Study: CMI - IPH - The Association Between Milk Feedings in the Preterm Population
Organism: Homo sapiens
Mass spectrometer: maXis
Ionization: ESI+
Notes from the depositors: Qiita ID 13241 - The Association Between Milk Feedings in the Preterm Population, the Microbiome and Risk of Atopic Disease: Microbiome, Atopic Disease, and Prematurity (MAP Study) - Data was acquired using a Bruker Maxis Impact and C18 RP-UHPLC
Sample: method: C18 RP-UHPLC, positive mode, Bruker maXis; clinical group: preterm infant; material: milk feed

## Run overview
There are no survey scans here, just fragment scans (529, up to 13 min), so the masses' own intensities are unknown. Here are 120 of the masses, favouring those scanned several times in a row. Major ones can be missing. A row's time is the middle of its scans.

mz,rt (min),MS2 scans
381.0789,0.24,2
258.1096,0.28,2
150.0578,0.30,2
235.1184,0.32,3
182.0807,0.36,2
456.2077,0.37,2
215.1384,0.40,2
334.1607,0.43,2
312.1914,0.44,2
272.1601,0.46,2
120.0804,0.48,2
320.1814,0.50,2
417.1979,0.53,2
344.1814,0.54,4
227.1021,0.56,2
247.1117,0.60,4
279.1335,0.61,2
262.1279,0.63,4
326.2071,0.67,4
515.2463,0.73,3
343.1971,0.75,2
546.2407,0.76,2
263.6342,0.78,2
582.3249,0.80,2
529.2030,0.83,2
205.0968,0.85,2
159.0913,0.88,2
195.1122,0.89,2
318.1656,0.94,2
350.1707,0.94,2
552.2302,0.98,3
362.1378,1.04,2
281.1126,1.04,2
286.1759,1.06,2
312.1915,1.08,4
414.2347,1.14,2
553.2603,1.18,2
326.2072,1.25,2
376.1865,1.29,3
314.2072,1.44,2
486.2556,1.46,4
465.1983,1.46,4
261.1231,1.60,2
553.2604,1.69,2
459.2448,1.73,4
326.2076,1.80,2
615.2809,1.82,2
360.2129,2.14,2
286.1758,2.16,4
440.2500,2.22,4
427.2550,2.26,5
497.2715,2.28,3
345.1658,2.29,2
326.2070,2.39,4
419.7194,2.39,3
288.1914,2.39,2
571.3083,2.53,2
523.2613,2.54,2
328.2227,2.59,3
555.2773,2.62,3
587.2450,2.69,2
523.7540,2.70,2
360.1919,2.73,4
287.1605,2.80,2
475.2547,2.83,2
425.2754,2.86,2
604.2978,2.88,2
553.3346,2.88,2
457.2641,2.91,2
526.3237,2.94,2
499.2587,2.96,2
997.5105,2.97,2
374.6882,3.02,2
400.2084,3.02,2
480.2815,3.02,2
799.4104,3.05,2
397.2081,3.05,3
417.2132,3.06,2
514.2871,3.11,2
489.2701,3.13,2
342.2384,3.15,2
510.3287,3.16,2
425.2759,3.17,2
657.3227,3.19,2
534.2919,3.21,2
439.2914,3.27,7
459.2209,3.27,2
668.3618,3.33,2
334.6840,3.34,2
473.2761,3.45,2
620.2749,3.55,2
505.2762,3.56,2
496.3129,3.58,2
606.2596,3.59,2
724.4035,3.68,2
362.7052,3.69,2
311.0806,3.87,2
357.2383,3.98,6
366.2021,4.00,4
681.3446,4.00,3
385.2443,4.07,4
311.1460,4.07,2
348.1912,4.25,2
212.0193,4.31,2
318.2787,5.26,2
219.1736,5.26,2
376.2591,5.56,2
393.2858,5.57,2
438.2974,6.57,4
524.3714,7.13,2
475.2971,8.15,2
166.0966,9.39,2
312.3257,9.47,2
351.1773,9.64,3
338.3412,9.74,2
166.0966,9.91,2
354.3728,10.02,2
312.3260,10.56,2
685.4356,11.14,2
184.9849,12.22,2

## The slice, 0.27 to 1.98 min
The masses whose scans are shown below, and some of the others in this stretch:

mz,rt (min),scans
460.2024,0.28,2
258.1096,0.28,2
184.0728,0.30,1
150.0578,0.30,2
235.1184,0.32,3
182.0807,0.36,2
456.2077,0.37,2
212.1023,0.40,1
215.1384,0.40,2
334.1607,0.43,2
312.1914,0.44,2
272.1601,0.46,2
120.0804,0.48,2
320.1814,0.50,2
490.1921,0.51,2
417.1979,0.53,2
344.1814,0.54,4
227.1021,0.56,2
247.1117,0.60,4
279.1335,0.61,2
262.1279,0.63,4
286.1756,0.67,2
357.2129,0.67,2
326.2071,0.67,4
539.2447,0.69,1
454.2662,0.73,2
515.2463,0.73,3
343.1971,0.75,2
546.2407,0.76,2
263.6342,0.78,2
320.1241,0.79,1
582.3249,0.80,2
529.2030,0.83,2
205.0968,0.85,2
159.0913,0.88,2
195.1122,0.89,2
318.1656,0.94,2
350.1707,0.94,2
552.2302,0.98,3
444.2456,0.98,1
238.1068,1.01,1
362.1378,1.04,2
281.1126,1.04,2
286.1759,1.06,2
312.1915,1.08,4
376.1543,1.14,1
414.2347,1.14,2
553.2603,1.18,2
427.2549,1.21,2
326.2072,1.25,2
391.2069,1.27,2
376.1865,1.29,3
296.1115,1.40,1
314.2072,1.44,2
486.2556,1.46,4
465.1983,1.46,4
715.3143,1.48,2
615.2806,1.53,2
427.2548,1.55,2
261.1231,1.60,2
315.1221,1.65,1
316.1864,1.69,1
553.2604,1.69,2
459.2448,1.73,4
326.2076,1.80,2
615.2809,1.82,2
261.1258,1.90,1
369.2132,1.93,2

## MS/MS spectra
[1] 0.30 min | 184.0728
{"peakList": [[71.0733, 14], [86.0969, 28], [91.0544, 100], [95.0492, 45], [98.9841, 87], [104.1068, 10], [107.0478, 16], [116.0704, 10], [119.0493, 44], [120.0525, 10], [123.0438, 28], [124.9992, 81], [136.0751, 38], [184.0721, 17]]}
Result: Ion formula C5H15NO4P+; adduct and structure open.
Peak assignments:
86.0969 C5H12N+
98.9841 H4O4P+
104.1068 C5H14NO+
124.9992 C2H6O4P+
184.0721 C5H15NO4P+ precursor

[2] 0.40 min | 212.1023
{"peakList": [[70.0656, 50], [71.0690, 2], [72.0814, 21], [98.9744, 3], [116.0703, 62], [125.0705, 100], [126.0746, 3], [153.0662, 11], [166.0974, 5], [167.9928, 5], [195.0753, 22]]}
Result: Ion C9H14N3O3+, likely [M+H]+ of C9H13N3O3; structure open.
Peak assignments:
70.0656 C4H8N+
72.0814 C4H10N+
116.0703 C5H10NO2+
125.0705 C6H9N2O+
153.0662 C7H9N2O2+
166.0974 C8H12N3O+
195.0753 C9H11N2O3+

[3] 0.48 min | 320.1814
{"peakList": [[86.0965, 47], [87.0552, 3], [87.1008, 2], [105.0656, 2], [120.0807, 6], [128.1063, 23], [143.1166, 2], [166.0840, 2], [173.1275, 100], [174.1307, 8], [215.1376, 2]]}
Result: Ion C13H26N3O6+, likely [M+H]+ of C13H25N3O6; structure open.
Peak assignments:
86.0965 C5H12N+
120.0807 C8H10N+
128.1063 C7H14NO+
173.1275 C8H17N2O2+
Chance of each structure for C13H25N3O6 [M+H]+:
Ser-Ile-Thr, CCC(C)C(NC(=O)C(N)CO)C(=O)NC(C(=O)O)C(C)O: 26%
Ser-Leu-Thr, CC(C)CC(NC(=O)C(N)CO)C(=O)NC(C(=O)O)C(C)O: 11%
something else: 63%

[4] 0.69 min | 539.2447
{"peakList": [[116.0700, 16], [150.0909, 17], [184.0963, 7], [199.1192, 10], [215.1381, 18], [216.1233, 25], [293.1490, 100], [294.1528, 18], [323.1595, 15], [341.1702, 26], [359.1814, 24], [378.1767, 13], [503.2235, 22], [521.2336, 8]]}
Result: Ion C22H39N2O13+, likely [M+H]+ of C22H38N2O13; structure open.
Peak assignments:
116.0700 C5H10NO2+
150.0909 C9H12NO+
184.0963 C9H14NO3+
215.1381 C10H19N2O3+
216.1233 C10H18NO4+
293.1490 C15H21N2O4+
341.1702 C16H25N2O6+
359.1814 C16H27N2O7+
378.1767 C19H26N2O6+•
503.2235 C22H35N2O11+
521.2336 C22H37N2O12+

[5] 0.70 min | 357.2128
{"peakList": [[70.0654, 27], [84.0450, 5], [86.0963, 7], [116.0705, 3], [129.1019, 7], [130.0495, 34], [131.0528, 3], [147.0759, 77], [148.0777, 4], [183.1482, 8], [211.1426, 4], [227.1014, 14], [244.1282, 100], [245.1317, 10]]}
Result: [M+H]+ of C16H28N4O5; a weak lead is Ile-Pro-Gln, CCC(C)C(N)C(=O)N1CCCC1C(=O)NC(CCC(N)=O)C(=O)O or something close to it.
Peak assignments:
70.0654 C4H8N+
84.0450 C4H6NO+
86.0963 C5H12N+
129.1019 C6H13N2O+
130.0495 C5H8NO3+
147.0759 C5H11N2O3+
183.1482 C10H19N2O+
211.1426 C11H19N2O2+
227.1014 C10H15N2O4+
244.1282 C10H18N3O4+
Chance of each structure for C16H28N4O5 [M+H]+:
Ile-Pro-Gln, CCC(C)C(N)C(=O)N1CCCC1C(=O)NC(CCC(N)=O)C(=O)O: 38%
Leu-Pro-Gln, CC(C)CC(N)C(=O)N1CCCC1C(=O)NC(CCC(N)=O)C(=O)O: 20%
something else: 42%

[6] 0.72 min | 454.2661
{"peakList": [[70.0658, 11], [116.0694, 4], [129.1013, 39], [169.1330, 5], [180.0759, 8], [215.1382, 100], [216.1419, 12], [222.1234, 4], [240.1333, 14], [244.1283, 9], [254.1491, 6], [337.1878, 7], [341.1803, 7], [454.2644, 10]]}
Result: Ion C21H36N5O6+, likely [M+H]+ of C21H35N5O6; structure open. Likely class: Polypeptides. A better scan would help confirm this.
Peak assignments:
70.0658 C4H8N+
116.0694 C5H10NO2+
129.1013 C6H13N2O+
169.1330 C9H17N2O+
180.0759 C8H10N3O2+
215.1382 C10H19N2O3+
222.1234 C11H16N3O2+
240.1333 C11H18N3O3+
244.1283 C10H18N3O4+
254.1491 C12H20N3O3+
341.1803 C15H25N4O5+
454.2644 C21H36N5O6+ precursor
Chance of each structure for C21H35N5O6 [M+H]+:
CC(C)C(NC(=O)C1CCCN1C(=O)C(CCCCN)NC(=O)C1CCC(=O)N1)C(=O)O (in silico): 18%
something else: 82%

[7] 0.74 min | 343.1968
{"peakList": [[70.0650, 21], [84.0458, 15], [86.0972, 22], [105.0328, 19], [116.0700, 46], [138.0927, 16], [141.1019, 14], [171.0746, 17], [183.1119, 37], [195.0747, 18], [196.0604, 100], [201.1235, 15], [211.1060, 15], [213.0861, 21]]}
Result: [M+H]+ of C15H26N4O5; a weak lead is Leu-Asn-Pro, CC(C)CC(N)C(=O)NC(CC(N)=O)C(=O)N1CCCC1C(=O)O or something close to it.
Peak assignments:
70.0650 C4H8N+
105.0328 C7H5O+
116.0700 C5H10NO2+
141.1019 C7H13N2O+
183.1119 C9H15N2O2+
196.0604 C9H10NO4+
201.1235 C9H17N2O3+
213.0861 C9H13N2O4+
Chance of each structure for C15H26N4O5 [M+H]+:
Leu-Asn-Pro, CC(C)CC(N)C(=O)NC(CC(N)=O)C(=O)N1CCCC1C(=O)O: 15%
Ile-Asn-Pro, CCC(C)C(N)C(=O)NC(CC(N)=O)C(=O)N1CCCC1C(=O)O: 7%
something else: 78%

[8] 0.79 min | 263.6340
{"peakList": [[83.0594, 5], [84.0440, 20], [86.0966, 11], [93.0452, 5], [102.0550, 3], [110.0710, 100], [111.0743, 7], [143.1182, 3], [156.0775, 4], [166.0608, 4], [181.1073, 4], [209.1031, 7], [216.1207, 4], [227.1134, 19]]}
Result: No annotation.

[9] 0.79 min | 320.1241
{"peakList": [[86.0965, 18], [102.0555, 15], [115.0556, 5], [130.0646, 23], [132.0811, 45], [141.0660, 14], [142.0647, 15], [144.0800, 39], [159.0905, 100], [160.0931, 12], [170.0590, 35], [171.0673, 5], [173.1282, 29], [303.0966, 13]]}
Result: [M+H]+ of C15H17N3O5; a weak lead is Tryptophyl-Aspartate, NC(Cc1c[nH]c2ccccc12)C(=O)NC(CC(=O)O)C(=O)O or something close to it. Likely class: Carboxylic acids and derivatives.
Peak assignments:
86.0965 C5H12N+
102.0555 C4H8NO2+
130.0646 C9H8N+
132.0811 C9H10N+
141.0660 C6H9N2O2+
142.0647 C10H8N+
144.0800 C10H10N+
159.0905 C10H11N2+
170.0590 C11H8NO+
303.0966 C15H15N2O5+

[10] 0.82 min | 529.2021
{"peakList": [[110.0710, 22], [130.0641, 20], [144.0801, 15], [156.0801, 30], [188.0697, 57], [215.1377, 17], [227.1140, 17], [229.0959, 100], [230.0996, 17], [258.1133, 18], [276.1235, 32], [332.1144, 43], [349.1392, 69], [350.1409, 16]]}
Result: Ion C23H33N2O12+, likely [M+H]+ of C23H32N2O12; structure open.
Peak assignments:
130.0641 C9H8N+
144.0801 C10H10N+
156.0801 C11H10N+
188.0697 C11H10NO2+
215.1377 C10H19N2O3+
227.1140 C11H17NO4+•
229.0959 C13H13N2O2+
258.1133 C18H14N2+•
276.1235 C15H18NO4+
332.1144 C20H16N2O3+•
349.1392 C17H21N2O6+

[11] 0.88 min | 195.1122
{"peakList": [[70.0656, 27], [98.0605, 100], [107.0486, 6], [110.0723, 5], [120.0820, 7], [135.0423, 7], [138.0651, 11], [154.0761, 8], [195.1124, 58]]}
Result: Ion formula C10H15N2O2+; adduct and structure open.
Peak assignments:
70.0656 C4H8N+
98.0605 C5H8NO+
107.0486 C7H7O+
195.1124 C10H15N2O2+ precursor

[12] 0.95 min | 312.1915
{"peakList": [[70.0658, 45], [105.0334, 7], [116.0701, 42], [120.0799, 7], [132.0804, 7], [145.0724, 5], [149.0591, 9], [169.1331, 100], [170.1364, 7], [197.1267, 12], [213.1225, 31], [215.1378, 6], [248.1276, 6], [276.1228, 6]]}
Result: Likely Val-pro-pro, CC(C)C(N)C(=O)N1CCCC1C(=O)N1CCCC1C(=O)O or a close isomer (C15H25N3O4, [M+H]+).
Peak assignments:
70.0658 C4H8N+
105.0334 C7H5O+
116.0701 C5H10NO2+
120.0799 C8H10N+
132.0804 C9H10N+
149.0591 C9H9O2+
169.1331 C9H17N2O+
213.1225 C10H17N2O3+
215.1378 C10H19N2O3+
248.1276 C14H18NO3+
Chance of each structure for C15H25N3O4 [M+H]+:
Val-pro-pro, CC(C)C(N)C(=O)N1CCCC1C(=O)N1CCCC1C(=O)O: 47%
Pro-Val-Pro, CC(C)C(NC(=O)C1CCCN1)C(=O)N1CCCC1C(=O)O: 17%
something else: 36%

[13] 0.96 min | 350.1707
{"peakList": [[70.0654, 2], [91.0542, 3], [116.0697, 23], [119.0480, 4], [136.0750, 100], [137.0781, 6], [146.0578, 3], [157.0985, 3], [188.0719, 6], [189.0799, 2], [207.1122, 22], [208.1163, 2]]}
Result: [M+H]+ of C17H23N3O5; a weak lead is Ala-Tyr-Pro, CC(N)C(=O)NC(Cc1ccc(O)cc1)C(=O)N1CCCC1C(=O)O or something close to it.
Peak assignments:
116.0697 C5H10NO2+
136.0750 C8H10NO+
207.1122 C11H15N2O2+
Chance of each structure for C17H23N3O5 [M+H]+:
Ala-Tyr-Pro, CC(N)C(=O)NC(Cc1ccc(O)cc1)C(=O)N1CCCC1C(=O)O: 27%
Tyr-Ala-Pro, CC(NC(=O)C(N)Cc1ccc(O)cc1)C(=O)N1CCCC1C(=O)O: 14%
something else: 59%

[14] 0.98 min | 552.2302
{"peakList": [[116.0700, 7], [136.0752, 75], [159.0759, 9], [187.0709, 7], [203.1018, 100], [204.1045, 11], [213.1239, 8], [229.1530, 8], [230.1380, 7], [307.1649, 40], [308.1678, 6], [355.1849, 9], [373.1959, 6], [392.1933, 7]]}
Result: [M+H]+ of C24H33N5O10; a weak lead is CC(NC(=O)C(N)CC(=O)O)C(=O)NC(Cc1ccc(O)cc1)C(=O)N1CCCC1C(=O)NC(CO)C(=O)O or something close to it. Likely class: Polypeptides.
Peak assignments:
116.0700 C5H10NO2+
136.0752 C8H10NO+
159.0759 C6H11N2O3+
187.0709 C7H11N2O4+
203.1018 C8H15N2O4+
230.1380 C11H20NO4+
307.1649 C16H23N2O4+
355.1849 C17H27N2O6+
373.1959 C17H29N2O7+
Chance of each structure for C24H33N5O10 [M+H]+:
CC(NC(=O)C(N)CC(=O)O)C(=O)NC(Cc1ccc(O)cc1)C(=O)N1CCCC1C(=O)NC(CO)C(=O)O: 15%
something else: 85%

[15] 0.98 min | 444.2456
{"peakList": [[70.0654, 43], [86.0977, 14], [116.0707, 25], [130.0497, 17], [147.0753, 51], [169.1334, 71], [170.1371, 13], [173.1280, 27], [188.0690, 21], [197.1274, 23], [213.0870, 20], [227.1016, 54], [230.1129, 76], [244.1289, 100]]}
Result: Ion C19H34N5O7+, likely [M+H]+ of C19H33N5O7; structure open.
Peak assignments:
70.0654 C4H8N+
116.0707 C5H10NO2+
130.0497 C5H8NO3+
147.0753 C5H11N2O3+
169.1334 C9H17N2O+
173.1280 C8H17N2O2+
188.0690 C9H8N4O+•
197.1274 C10H17N2O2+
213.0870 C9H13N2O4+
227.1016 C10H15N2O4+
230.1129 C9H16N3O4+
244.1289 C10H18N3O4+

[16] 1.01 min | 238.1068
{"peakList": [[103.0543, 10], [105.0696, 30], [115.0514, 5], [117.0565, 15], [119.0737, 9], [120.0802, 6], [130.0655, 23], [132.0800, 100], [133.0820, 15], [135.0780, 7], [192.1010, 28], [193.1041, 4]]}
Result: [M+H]+ of C12H15NO4; a weak lead is 2-[(2-methoxyacetyl)amino]-3-phenylpropanoic acid, COCC(=O)NC(Cc1ccccc1)C(=O)O or something close to it.
Peak assignments:
103.0543 C8H7+
105.0696 C8H9+
117.0565 C8H7N+•
120.0802 C8H10N+
130.0655 C9H8N+
132.0800 C9H10N+
192.1010 C11H14NO2+
Chance of each structure for C12H15NO4 [M+H]+:
2-[(2-methoxyacetyl)amino]-3-phenylpropanoic acid, COCC(=O)NC(Cc1ccccc1)C(=O)O: 34%
N-lactoyl-phenylalanine, CC(O)C(=O)NC(Cc1ccccc1)C(=O)O: 5%
something else: 61%

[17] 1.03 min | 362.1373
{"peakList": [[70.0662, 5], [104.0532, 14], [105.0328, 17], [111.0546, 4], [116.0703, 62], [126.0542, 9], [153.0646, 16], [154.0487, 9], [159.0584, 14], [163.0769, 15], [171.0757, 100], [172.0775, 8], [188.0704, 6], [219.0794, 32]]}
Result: [M+H]+ of C14H23N3O6S; a weak lead is Asp-Met-Pro, CSCCC(NC(=O)C(N)CC(=O)O)C(=O)N1CCCC1C(=O)O or something close to it. Likely class: Carboxylic acids and derivatives.
Peak assignments:
104.0532 C4H10NS+
105.0328 C7H5O+
111.0546 C5H7N2O+
116.0703 C5H10NO2+
126.0542 C6H8NO2+
153.0646 C7H9N2O2+
154.0487 C7H8NO3+
159.0584 C6H11N2OS+
171.0757 C7H11N2O3+
188.0704 C11H10NO2+
219.0794 C8H15N2O3S+

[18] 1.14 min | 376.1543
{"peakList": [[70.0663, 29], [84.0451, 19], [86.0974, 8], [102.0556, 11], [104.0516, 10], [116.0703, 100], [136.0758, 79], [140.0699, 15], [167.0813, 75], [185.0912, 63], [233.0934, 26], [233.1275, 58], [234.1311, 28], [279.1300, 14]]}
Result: Ion C15H26N3O6S+, likely [M+H]+ of C15H25N3O6S; structure open.
Peak assignments:
84.0451 C4H6NO+
102.0556 C4H8NO2+
104.0516 C4H10NS+
116.0703 C5H10NO2+
136.0758 C8H10NO+
140.0699 C7H10NO2+
167.0813 C8H11N2O2+
185.0912 C8H13N2O3+
233.1275 C13H17N2O2+

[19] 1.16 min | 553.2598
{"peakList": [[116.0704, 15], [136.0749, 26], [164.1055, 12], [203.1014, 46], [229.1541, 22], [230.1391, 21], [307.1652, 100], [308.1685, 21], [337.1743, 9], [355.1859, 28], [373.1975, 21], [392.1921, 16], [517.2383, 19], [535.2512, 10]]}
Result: Tentative composition C24H37N6O9+. The call may need more than this one scan.
Peak assignments:
116.0704 C5H10NO2+
136.0749 C8H10NO+
164.1055 C8H12N4+•
203.1014 C8H15N2O4+
229.1541 C11H21N2O3+
307.1652 C16H23N2O4+
337.1743 C17H25N2O5+
373.1975 C18H25N6O3+
517.2383 C24H33N6O7+
535.2512 C24H35N6O8+
Chance of each structure for C24H36N6O9 [M+H]+:
NCC(=O)N1CCCC1C(=O)N1CC(O)CC1C(=O)NCC(=O)N1CCCC1C(=O)N1CC(O)CC1C(=O)O: 20%
something else: 80%

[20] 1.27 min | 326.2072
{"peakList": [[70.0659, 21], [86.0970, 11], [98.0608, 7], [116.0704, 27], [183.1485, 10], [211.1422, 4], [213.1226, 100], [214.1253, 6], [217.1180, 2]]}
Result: [M+H]+ of C16H27N3O4; a weak lead is Ile-Pro-Pro, CCC(C)C(N)C(=O)N1CCCC1C(=O)N1CCCC1C(=O)O or something close to it. Likely class: Polypeptides.
Peak assignments:
70.0659 C4H8N+
86.0970 C5H12N+
116.0704 C5H10NO2+
183.1485 C10H19N2O+
213.1226 C10H17N2O3+
Chance of each structure for C16H27N3O4 [M+H]+:
Ile-Pro-Pro, CCC(C)C(N)C(=O)N1CCCC1C(=O)N1CCCC1C(=O)O: 34%
Leu-Pro-Pro, CC(C)CC(N)C(=O)N1CCCC1C(=O)N1CCCC1C(=O)O: 30%
something else: 36%

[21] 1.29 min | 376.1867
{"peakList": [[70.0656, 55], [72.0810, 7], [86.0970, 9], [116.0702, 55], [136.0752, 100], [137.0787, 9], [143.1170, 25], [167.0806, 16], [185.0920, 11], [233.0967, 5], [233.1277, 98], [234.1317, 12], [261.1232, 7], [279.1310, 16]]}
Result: [M+H]+ of C19H25N3O5; a weak lead is Pro-Tyr-Pro, O=C(NC(Cc1ccc(O)cc1)C(=O)N1CCCC1C(=O)O)C1CCCN1 or something close to it.
Peak assignments:
70.0656 C4H8N+
72.0810 C4H10N+
86.0970 C5H12N+
116.0702 C5H10NO2+
136.0752 C8H10NO+
143.1170 C7H15N2O+
167.0806 C8H11N2O2+
185.0920 C8H13N2O3+
233.1277 C13H17N2O2+
261.1232 C14H17N2O3+

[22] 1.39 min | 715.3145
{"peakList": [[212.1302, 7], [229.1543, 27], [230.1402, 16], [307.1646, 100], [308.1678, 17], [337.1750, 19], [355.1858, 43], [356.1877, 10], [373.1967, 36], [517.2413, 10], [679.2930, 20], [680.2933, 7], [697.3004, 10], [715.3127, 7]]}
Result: Precursor loses 2 H2O to 679.2930. Formula candidates: C39H47N4O7S+ 0.11.

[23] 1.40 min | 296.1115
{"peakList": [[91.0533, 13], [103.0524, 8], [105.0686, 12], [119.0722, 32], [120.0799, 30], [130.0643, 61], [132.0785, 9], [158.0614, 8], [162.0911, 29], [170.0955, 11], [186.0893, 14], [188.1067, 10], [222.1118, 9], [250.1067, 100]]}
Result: Ion C14H18NO6+, likely [M+H]+ of C14H17NO6; structure open.
Peak assignments:
91.0533 C7H7+
105.0686 C8H9+
119.0722 C8H9N+•
120.0799 C8H10N+
130.0643 C9H8N+
162.0911 C10H12NO+
170.0955 C12H12N+
188.1067 C12H14NO+
222.1118 C12H16NO3+
250.1067 C13H16NO4+
Chance of each structure for C14H17NO6 [M+H]+:
2-[[(1R)-1-carboxy-2-phenylethyl]amino]pentanedioic acid, O=C(O)CCC(NC(Cc1ccccc1)C(=O)O)C(=O)O: 11%
something else: 89%

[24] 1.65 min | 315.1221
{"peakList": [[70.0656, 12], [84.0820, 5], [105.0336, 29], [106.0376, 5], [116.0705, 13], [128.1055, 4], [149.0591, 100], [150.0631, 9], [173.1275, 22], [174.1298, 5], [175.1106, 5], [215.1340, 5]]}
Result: Low-mass fragments fit 116.0705 C5H10NO2+, 70.0656 C4H8N+.

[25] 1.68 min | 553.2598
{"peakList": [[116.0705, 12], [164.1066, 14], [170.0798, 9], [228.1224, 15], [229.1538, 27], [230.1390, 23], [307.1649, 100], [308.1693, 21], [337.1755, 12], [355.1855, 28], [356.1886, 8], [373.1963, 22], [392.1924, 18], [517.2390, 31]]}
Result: Tentative composition C23H41N2O13+.
Peak assignments:
116.0705 C5H10NO2+
164.1066 C10H14NO+
170.0798 C8H12NO3+
228.1224 C11H18NO4+
229.1538 C11H21N2O3+
230.1390 C11H20NO4+
355.1855 C17H27N2O6+
373.1963 C17H29N2O7+
392.1924 C20H28N2O6+•
517.2390 C23H37N2O11+

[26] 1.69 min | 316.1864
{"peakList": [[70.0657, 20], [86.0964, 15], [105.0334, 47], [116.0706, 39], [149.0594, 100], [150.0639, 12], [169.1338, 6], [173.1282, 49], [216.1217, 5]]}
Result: Ion C14H26N3O5+, likely [M+H]+ of C14H25N3O5; structure open.
Peak assignments:
70.0657 C4H8N+
86.0964 C5H12N+
105.0334 C7H5O+
116.0706 C5H10NO2+
149.0594 C9H9O2+
169.1338 C9H17N2O+
173.1282 C8H17N2O2+
216.1217 C10H18NO4+
Chance of each structure for C14H25N3O5 [M+H]+:
Ser-Ile-Pro, CCC(C)C(NC(=O)C(N)CO)C(=O)N1CCCC1C(=O)O: 10%
Ser-Leu-Pro, CC(C)CC(NC(=O)C(N)CO)C(=O)N1CCCC1C(=O)O: 7%
Leu-Ser-Pro, CC(C)CC(N)C(=O)NC(CO)C(=O)N1CCCC1C(=O)O: 5%
something else: 78%

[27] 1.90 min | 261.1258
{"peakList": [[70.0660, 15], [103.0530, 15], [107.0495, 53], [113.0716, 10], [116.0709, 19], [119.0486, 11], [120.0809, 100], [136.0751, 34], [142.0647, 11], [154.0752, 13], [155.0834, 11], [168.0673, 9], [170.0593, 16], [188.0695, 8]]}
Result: [M+H]+ of C14H16N2O3; a weak lead is cyclo(tyrosyl-prolyl), O=C1NC(Cc2ccc(O)cc2)C(=O)N2CCCC12 or something close to it.
Peak assignments:
103.0530 C8H7+
107.0495 C7H7O+
116.0709 C5H10NO2+
119.0486 C8H7O+
120.0809 C8H10N+
136.0751 C8H10NO+
142.0647 C10H8N+
170.0593 C11H8NO+
188.0695 C11H10NO2+
Chance of each structure for C14H16N2O3 [M+H]+:
cyclo(tyrosyl-prolyl), O=C1NC(Cc2ccc(O)cc2)C(=O)N2CCCC12: 19%
something else: 81%

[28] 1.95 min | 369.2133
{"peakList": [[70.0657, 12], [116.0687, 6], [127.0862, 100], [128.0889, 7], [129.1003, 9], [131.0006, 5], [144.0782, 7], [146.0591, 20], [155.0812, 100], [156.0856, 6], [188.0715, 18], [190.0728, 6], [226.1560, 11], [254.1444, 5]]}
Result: Ion C17H29N4O5+, likely [M+H]+ of C17H28N4O5; structure open.
Peak assignments:
70.0657 C4H8N+
127.0862 C6H11N2O+
146.0591 C9H8NO+
155.0812 C7H11N2O2+
Chance of each structure for C17H28N4O5 [M+H]+:
CC(C)C(NC(=O)C1CCCN1C(=O)CN)C(=O)N1CCCC1C(=O)O (in silico): 18%
something else: 82%

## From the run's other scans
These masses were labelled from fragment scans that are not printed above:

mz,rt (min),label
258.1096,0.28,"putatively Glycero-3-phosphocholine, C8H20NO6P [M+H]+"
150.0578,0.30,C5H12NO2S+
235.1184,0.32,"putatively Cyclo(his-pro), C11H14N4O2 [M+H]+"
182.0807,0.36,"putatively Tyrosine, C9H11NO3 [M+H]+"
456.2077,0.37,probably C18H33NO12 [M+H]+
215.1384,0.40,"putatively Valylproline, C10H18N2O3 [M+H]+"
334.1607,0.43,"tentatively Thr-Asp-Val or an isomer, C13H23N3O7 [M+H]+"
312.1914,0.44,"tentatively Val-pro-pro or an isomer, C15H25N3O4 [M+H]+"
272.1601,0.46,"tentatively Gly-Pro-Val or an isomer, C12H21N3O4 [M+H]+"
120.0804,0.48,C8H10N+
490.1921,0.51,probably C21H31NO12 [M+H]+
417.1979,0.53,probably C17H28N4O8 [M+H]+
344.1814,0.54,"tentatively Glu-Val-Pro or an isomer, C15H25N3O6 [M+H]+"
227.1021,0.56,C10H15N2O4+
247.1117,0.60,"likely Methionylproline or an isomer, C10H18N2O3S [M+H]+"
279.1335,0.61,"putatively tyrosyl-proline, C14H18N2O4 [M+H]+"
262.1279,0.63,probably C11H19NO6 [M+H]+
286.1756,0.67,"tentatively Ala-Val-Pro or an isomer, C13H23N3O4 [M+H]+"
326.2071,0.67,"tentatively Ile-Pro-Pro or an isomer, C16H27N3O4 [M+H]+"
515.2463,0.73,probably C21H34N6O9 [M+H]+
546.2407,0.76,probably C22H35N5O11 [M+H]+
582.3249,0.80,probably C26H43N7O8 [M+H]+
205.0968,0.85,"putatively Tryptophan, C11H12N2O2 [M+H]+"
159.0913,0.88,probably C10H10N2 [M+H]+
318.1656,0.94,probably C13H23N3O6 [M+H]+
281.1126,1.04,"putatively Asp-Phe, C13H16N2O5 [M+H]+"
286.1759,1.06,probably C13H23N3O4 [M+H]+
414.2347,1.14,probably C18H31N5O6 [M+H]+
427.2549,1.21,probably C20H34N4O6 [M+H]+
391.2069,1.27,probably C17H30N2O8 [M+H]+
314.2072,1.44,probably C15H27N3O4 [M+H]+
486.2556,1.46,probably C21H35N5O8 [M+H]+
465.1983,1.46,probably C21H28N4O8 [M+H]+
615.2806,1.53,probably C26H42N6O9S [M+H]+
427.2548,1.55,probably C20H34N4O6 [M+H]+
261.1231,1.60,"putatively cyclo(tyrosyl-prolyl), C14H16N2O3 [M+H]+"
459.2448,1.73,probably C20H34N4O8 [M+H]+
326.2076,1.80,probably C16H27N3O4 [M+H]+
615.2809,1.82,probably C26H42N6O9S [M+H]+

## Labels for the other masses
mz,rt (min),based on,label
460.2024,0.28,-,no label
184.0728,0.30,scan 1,C5H15NO4P+
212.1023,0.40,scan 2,probably C9H13N3O3 [M+H]+
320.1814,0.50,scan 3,probably C13H25N3O6 [M+H]+
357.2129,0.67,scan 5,"tentatively Ile-Pro-Gln or an isomer, C16H28N4O5 [M+H]+"
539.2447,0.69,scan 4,probably C22H38N2O13 [M+H]+
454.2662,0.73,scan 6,probably C21H35N5O6 [M+H]+
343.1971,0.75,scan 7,"tentatively Leu-Asn-Pro or an isomer, C15H26N4O5 [M+H]+"
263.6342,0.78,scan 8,no label
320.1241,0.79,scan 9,"tentatively Tryptophyl-Aspartate or an isomer, C15H17N3O5 [M+H]+"
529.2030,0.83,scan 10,probably C23H32N2O12 [M+H]+
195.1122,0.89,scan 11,C10H15N2O2+
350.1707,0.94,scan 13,"tentatively Ala-Tyr-Pro or an isomer, C17H23N3O5 [M+H]+"
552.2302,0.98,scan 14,"tentatively CC(NC(=O)C(N)CC(=O)O)C(=O)NC(Cc1ccc(O)cc1)C(=O)N1CCCC1C(=O)NC(CO)C(=O)O or an isomer, C24H33N5O10 [M+H]+"
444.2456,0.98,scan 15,probably C19H33N5O7 [M+H]+
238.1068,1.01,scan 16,"tentatively 2-[(2-methoxyacetyl)amino]-3-phenylpropanoic acid or an isomer, C12H15NO4 [M+H]+"
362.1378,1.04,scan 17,"tentatively Asp-Met-Pro or an isomer, C14H23N3O6S [M+H]+"
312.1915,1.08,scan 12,"likely Val-pro-pro or an isomer, C15H25N3O4 [M+H]+"
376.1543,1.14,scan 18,probably C15H25N3O6S [M+H]+
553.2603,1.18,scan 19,tentatively C24H37N6O9+
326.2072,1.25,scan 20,"tentatively Ile-Pro-Pro or an isomer, C16H27N3O4 [M+H]+"
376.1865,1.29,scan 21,"tentatively Pro-Tyr-Pro or an isomer, C19H25N3O5 [M+H]+"
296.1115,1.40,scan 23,probably C14H17NO6 [M+H]+
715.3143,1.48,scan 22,no label
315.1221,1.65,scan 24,no label
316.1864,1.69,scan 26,probably C14H25N3O5 [M+H]+
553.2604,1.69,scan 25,tentatively C23H41N2O13+
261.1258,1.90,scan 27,"tentatively cyclo(tyrosyl-prolyl) or an isomer, C14H16N2O3 [M+H]+"
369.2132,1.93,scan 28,probably C17H28N4O5 [M+H]+